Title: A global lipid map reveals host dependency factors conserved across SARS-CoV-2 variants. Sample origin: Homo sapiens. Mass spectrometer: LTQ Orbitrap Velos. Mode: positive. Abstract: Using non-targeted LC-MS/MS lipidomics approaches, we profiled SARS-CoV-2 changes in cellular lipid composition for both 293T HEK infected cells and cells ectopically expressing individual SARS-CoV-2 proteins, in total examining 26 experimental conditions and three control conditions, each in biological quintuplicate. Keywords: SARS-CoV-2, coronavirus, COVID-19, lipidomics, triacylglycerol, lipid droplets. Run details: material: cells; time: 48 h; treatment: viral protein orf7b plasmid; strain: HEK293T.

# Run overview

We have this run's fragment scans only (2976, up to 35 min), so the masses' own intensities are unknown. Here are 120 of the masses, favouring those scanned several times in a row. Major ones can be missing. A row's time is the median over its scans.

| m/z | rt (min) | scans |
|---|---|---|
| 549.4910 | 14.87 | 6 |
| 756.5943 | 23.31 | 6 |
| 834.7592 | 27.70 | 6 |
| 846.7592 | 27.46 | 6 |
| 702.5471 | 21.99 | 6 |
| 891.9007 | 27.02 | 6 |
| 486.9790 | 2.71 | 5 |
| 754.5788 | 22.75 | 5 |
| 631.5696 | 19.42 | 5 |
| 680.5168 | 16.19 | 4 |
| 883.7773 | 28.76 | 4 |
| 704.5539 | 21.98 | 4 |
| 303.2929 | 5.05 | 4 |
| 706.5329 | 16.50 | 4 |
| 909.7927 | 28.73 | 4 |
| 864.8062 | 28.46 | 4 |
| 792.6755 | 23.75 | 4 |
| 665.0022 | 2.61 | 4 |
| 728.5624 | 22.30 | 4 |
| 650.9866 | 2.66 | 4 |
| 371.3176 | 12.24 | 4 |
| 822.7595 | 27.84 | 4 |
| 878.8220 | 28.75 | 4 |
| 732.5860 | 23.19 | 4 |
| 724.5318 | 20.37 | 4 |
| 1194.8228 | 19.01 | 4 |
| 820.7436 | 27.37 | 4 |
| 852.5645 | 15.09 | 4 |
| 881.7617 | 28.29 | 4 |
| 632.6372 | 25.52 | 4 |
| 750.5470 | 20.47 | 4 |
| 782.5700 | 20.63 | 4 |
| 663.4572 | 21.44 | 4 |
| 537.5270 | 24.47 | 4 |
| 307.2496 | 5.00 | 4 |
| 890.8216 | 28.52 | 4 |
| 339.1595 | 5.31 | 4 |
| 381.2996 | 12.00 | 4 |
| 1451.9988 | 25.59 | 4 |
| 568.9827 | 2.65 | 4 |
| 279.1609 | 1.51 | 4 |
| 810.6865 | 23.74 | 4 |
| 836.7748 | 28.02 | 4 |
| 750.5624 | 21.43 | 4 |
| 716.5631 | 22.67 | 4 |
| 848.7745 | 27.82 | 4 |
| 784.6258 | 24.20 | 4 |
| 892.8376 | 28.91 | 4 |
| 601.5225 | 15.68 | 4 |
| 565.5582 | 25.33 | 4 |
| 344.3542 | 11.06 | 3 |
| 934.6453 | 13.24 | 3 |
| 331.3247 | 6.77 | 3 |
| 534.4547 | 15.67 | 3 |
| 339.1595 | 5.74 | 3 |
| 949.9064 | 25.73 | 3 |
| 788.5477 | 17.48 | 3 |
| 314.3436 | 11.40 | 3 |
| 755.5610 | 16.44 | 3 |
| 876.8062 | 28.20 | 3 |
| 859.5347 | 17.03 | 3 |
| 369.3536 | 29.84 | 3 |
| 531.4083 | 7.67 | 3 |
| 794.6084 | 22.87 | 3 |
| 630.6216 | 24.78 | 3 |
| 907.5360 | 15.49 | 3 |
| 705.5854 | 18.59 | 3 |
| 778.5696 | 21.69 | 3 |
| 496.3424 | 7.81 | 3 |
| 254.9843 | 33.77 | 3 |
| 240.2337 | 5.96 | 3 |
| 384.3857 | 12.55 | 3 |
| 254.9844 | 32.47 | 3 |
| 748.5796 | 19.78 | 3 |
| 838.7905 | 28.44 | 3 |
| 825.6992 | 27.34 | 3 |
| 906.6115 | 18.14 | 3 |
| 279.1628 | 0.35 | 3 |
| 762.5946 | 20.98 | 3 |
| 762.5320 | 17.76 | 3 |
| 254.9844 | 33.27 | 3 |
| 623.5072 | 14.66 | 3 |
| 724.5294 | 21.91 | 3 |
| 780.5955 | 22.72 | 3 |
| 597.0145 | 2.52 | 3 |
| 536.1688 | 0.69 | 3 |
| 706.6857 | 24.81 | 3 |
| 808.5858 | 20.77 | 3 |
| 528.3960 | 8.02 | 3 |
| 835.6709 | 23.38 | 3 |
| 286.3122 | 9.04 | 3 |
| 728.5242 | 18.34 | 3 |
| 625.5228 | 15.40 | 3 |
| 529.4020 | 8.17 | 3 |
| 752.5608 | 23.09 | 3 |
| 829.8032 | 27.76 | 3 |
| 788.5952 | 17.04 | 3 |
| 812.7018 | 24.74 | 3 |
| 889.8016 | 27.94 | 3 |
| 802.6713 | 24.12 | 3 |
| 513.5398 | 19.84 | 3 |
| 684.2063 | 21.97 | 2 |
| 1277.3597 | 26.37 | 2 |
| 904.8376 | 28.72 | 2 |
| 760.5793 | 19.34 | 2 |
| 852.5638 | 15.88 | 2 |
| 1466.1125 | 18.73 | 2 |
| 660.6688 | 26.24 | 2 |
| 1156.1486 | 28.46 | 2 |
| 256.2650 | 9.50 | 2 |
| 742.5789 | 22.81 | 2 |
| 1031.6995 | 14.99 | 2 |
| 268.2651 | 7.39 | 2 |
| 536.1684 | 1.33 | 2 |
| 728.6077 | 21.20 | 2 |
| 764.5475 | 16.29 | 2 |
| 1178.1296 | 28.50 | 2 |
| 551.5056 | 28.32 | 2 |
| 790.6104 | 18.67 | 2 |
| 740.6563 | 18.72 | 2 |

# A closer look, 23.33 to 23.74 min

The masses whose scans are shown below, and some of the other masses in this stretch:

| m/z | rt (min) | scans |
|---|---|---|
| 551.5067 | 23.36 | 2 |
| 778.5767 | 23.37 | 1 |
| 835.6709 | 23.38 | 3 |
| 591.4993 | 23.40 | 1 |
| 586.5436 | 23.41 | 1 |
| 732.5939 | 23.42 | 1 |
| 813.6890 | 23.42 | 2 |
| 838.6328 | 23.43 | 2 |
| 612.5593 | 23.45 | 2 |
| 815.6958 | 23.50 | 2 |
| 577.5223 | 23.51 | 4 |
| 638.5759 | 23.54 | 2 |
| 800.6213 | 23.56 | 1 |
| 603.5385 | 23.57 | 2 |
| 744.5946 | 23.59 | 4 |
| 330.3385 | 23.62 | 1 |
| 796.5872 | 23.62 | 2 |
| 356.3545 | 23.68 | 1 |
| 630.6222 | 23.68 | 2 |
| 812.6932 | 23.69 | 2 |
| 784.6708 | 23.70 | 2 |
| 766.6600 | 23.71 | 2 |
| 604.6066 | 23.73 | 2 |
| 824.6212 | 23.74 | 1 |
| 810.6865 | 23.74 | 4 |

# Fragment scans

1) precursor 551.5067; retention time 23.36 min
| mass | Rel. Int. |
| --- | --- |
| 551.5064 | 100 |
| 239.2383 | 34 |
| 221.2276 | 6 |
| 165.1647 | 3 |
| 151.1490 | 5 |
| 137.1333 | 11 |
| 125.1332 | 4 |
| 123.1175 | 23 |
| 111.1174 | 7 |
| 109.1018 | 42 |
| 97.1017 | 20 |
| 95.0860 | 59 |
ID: Peaks explained: 239.2383 C16H31O+, 137.1333 C10H17+, 123.1175 C9H15+, 109.1018 C8H13+, 97.1017 C7H13+, 95.0860 C7H11+. Ion formula C35H67O4+; adduct and structure open. Estimated probability 1.00. Likely class: Glycerolipids.

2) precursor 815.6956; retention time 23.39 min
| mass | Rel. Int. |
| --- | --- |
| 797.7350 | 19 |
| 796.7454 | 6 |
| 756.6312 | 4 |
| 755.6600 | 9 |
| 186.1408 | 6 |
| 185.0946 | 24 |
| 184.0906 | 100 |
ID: Tentatively the lipid SM 42:2;O2 (C47H93N2O6P, [M+H]+). What was isolated is the M+2 isotope of that ion. Estimated probability 0.63.

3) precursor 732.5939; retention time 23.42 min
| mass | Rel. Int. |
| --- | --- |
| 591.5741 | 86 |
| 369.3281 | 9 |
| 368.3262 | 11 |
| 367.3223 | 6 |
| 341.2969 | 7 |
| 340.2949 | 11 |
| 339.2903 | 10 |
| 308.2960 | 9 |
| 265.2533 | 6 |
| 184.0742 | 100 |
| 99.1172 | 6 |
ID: Neutral losses: C2H8NO4P to 591.5741. Tentative composition C41H83NO7P+. Estimated probability 0.81. Likely class: Glycerophospholipids.

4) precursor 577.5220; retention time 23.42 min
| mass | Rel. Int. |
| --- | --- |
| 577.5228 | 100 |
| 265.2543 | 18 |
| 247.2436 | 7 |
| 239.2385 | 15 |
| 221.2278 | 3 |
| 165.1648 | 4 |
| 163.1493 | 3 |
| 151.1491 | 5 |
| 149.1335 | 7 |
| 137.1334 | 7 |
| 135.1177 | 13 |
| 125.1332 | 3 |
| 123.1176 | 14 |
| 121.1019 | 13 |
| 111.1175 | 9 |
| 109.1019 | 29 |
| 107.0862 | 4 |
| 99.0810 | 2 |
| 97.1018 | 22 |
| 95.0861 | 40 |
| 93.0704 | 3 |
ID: Fragment formulas: 109.1019 C8H13+, 95.0861 C7H11+. Ion formula C37H69O4+; adduct and structure open. Estimated probability 1.00. Likely class: Glycerolipids.

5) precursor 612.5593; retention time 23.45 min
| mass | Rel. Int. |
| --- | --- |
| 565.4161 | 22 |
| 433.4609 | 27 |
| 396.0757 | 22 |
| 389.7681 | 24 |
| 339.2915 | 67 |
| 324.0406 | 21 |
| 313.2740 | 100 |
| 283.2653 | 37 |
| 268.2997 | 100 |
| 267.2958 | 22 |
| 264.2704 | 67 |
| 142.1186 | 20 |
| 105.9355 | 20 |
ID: Ion formula C37H74NO5+; adduct and structure open.

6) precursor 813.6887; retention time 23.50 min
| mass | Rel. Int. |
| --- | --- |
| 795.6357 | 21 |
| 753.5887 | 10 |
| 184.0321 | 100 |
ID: Likely formula C47H93N2O6P ([M+H]+, ion C47H94N2O6P+). This scan alone may not settle the call. Estimated probability 0.76.

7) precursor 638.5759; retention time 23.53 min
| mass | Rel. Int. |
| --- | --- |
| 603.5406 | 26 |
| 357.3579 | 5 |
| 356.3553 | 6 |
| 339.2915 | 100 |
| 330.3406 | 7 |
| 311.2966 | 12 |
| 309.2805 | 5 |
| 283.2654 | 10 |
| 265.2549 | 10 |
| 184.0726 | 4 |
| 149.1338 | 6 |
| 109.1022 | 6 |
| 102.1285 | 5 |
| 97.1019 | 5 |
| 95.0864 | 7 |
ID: diacylglycerol; DG 18:1_18:1; C39H72O5; [M+NH4]+.

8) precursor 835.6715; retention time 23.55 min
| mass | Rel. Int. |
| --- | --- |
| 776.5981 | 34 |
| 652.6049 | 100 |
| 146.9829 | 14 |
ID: Elutes with scan 6, and together they fit one molecule, C47H93N2O6P, as [M+H]+ there and [M+Na]+ here. Fragments: 776.5981 C44H84NNaO6P+, 146.9829 C2H5NaO4P+. Lipid SM 42:2;O2 (C47H93N2O6P, [M+Na]+); chains and positions are not fixed. Estimated probability 0.95.

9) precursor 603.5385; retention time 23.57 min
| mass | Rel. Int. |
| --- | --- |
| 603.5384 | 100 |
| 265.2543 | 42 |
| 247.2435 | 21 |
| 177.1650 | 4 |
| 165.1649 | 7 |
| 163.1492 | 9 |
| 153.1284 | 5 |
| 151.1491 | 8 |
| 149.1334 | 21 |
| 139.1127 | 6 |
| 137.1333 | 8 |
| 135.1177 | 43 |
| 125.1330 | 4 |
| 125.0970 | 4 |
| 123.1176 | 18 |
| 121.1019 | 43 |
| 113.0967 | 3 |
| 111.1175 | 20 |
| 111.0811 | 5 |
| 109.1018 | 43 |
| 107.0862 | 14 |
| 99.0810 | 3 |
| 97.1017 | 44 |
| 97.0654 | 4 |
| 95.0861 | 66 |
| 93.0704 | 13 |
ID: Ion formula C39H71O4+; adduct and structure open. Estimated probability 1.00. Likely class: Glycerolipids.

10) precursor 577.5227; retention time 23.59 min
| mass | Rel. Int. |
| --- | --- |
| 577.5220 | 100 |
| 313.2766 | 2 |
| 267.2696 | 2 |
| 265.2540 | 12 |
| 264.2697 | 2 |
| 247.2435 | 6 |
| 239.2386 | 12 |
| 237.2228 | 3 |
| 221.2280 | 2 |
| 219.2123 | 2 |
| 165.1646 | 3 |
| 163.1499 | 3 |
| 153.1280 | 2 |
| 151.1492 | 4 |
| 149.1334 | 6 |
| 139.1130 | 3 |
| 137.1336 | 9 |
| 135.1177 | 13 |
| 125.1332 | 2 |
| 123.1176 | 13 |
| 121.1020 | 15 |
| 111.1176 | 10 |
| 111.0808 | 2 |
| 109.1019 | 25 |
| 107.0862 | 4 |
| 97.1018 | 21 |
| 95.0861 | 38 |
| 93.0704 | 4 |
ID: Ion formula C37H69O4+; adduct and structure open. Estimated probability 1.00. Likely class: Glycerolipids.

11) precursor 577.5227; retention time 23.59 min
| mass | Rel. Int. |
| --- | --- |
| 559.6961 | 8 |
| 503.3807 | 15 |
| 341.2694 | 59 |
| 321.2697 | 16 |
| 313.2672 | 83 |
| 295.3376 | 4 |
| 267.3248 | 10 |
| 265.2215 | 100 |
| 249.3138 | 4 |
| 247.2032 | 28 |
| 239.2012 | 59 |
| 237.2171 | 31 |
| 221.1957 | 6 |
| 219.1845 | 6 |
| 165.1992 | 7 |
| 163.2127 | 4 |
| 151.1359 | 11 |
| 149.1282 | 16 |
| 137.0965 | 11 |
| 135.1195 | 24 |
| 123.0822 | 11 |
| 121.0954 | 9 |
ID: Fragments: 295.3376 C21H43+, 239.2012 C15H27O2+, 137.0965 C9H13O+. Tentative composition C37H69O4+. Some main peaks are unassigned, so the spectrum may be mixed.

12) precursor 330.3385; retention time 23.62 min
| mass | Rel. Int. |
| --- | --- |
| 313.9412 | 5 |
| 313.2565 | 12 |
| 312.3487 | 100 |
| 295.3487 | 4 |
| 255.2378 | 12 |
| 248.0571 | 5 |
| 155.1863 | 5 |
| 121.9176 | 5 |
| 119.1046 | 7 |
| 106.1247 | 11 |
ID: Tentative composition C20H44NO2+. Some main peaks are unassigned, so the spectrum may be mixed.

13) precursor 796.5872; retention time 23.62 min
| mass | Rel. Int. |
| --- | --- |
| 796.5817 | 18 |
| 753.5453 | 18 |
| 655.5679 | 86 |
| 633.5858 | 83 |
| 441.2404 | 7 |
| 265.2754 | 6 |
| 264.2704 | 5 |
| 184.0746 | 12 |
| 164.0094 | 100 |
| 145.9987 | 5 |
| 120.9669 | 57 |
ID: Neutral losses: C2H8NO4P to 655.5679. Assigned ions: 753.5453 C41H79NaO8P+, 655.5679 C41H76NaO4+, 633.5858 C41H77O4+, 441.2404 C21H39NaO6P+, 264.2704 C18H34N+, 164.0094 C2H8NNaO4P+. Tentative composition C43H84NNaO8P+. Estimated probability 0.71. Likely class: Glycerophospholipids.

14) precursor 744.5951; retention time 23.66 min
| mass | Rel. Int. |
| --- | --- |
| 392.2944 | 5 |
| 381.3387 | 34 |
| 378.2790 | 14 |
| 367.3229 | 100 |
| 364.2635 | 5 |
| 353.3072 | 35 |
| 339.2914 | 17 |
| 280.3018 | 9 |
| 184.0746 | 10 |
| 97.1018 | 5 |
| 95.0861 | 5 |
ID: Likely formula C42H82NO7P ([M+H]+, ion C42H83NO7P+). Estimated probability 1.00. Likely class: Glycerophospholipids.

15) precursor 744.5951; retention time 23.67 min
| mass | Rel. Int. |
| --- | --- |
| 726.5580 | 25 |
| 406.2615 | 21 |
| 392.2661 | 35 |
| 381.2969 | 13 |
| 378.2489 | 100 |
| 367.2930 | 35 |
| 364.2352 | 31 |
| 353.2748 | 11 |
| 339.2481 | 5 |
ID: Tentative composition C42H83NO7P+. This scan alone may not settle the call.

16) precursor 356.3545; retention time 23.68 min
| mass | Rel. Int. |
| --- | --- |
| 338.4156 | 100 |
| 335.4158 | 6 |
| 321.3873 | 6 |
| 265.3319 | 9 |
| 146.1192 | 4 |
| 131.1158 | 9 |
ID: Tentative composition C22H46NO2+. Some main peaks are unassigned, so the spectrum may be mixed.

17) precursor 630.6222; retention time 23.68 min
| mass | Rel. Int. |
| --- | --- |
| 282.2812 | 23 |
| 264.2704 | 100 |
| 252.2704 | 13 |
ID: The fragments point to ceramide: Cer 18:1;O2/24:1, C42H81NO3, [M+H-H2O]+.

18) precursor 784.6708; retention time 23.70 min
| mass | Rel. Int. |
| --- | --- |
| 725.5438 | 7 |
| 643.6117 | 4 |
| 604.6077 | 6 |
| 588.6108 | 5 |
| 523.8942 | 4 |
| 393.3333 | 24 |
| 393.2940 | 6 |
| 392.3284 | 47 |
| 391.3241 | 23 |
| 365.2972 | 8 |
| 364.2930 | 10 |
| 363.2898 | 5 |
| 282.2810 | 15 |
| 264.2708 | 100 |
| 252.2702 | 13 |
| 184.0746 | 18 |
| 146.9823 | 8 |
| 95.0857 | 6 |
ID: HexCer 18:1;O2/22:0, C46H89NO8, [M+H]+; hexosylceramide by its class-specific fragments.

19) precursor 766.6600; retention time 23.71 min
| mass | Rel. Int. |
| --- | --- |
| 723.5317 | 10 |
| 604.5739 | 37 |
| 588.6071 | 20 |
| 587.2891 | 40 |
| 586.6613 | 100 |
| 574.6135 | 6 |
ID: Ion formula C46H88NO7+; adduct and structure open. This scan alone may not settle the call.

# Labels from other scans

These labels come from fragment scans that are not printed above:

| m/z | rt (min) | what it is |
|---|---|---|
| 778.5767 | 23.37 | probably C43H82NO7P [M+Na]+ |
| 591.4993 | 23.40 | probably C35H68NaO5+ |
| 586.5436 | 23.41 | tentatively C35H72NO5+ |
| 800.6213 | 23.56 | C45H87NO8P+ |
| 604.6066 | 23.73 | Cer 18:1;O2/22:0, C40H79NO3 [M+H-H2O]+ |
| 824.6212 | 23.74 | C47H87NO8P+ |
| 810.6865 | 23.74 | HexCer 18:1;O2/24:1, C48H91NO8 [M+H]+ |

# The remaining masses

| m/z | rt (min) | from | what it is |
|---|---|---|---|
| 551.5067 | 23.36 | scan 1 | C35H67O4+ |
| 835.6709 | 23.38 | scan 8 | SM 42:2;O2, C47H93N2O6P [M+Na]+ |
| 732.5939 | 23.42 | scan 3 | tentatively C41H83NO7P+ |
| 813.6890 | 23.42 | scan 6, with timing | probably [M+H]+ of the molecule that gives 835.6709 (SM 42:2;O2) |
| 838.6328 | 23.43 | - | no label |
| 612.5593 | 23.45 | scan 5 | probably C37H74NO5+ |
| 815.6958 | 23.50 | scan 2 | perhaps an isotope peak of C47H94N2O6P+ |
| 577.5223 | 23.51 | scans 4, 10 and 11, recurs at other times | C37H69O4+ (perhaps background, or a peak's tail) |
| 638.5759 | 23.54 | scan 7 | DG 18:1_18:1, C39H72O5 [M+NH4]+ |
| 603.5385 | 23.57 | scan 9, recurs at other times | C39H71O4+ (perhaps background, or a peak's tail) |
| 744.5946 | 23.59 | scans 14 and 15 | probably C42H82NO7P [M+H]+ |
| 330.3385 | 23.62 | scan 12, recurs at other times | tentatively C20H44NO2+ (the spectrum may be mixed) (perhaps background, or a peak's tail) |
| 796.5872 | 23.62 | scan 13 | tentatively C43H84NNaO8P+ |
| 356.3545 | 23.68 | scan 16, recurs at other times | tentatively C22H46NO2+ (the spectrum may be mixed) (perhaps background, or a peak's tail) |
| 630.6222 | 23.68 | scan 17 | Cer 18:1;O2/24:1, C42H81NO3 [M+H-H2O]+ |
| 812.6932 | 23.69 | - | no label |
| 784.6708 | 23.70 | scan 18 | HexCer 18:1;O2/22:0, C46H89NO8 [M+H]+ |
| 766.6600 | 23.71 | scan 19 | probably C46H88NO7+ |

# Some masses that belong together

- At 23.38 min, 2 masses probably come from one molecule, SM 42:2;O2 (C47H93N2O6P): 835.6709 [M+Na]+ and 813.6890 [M+H]+.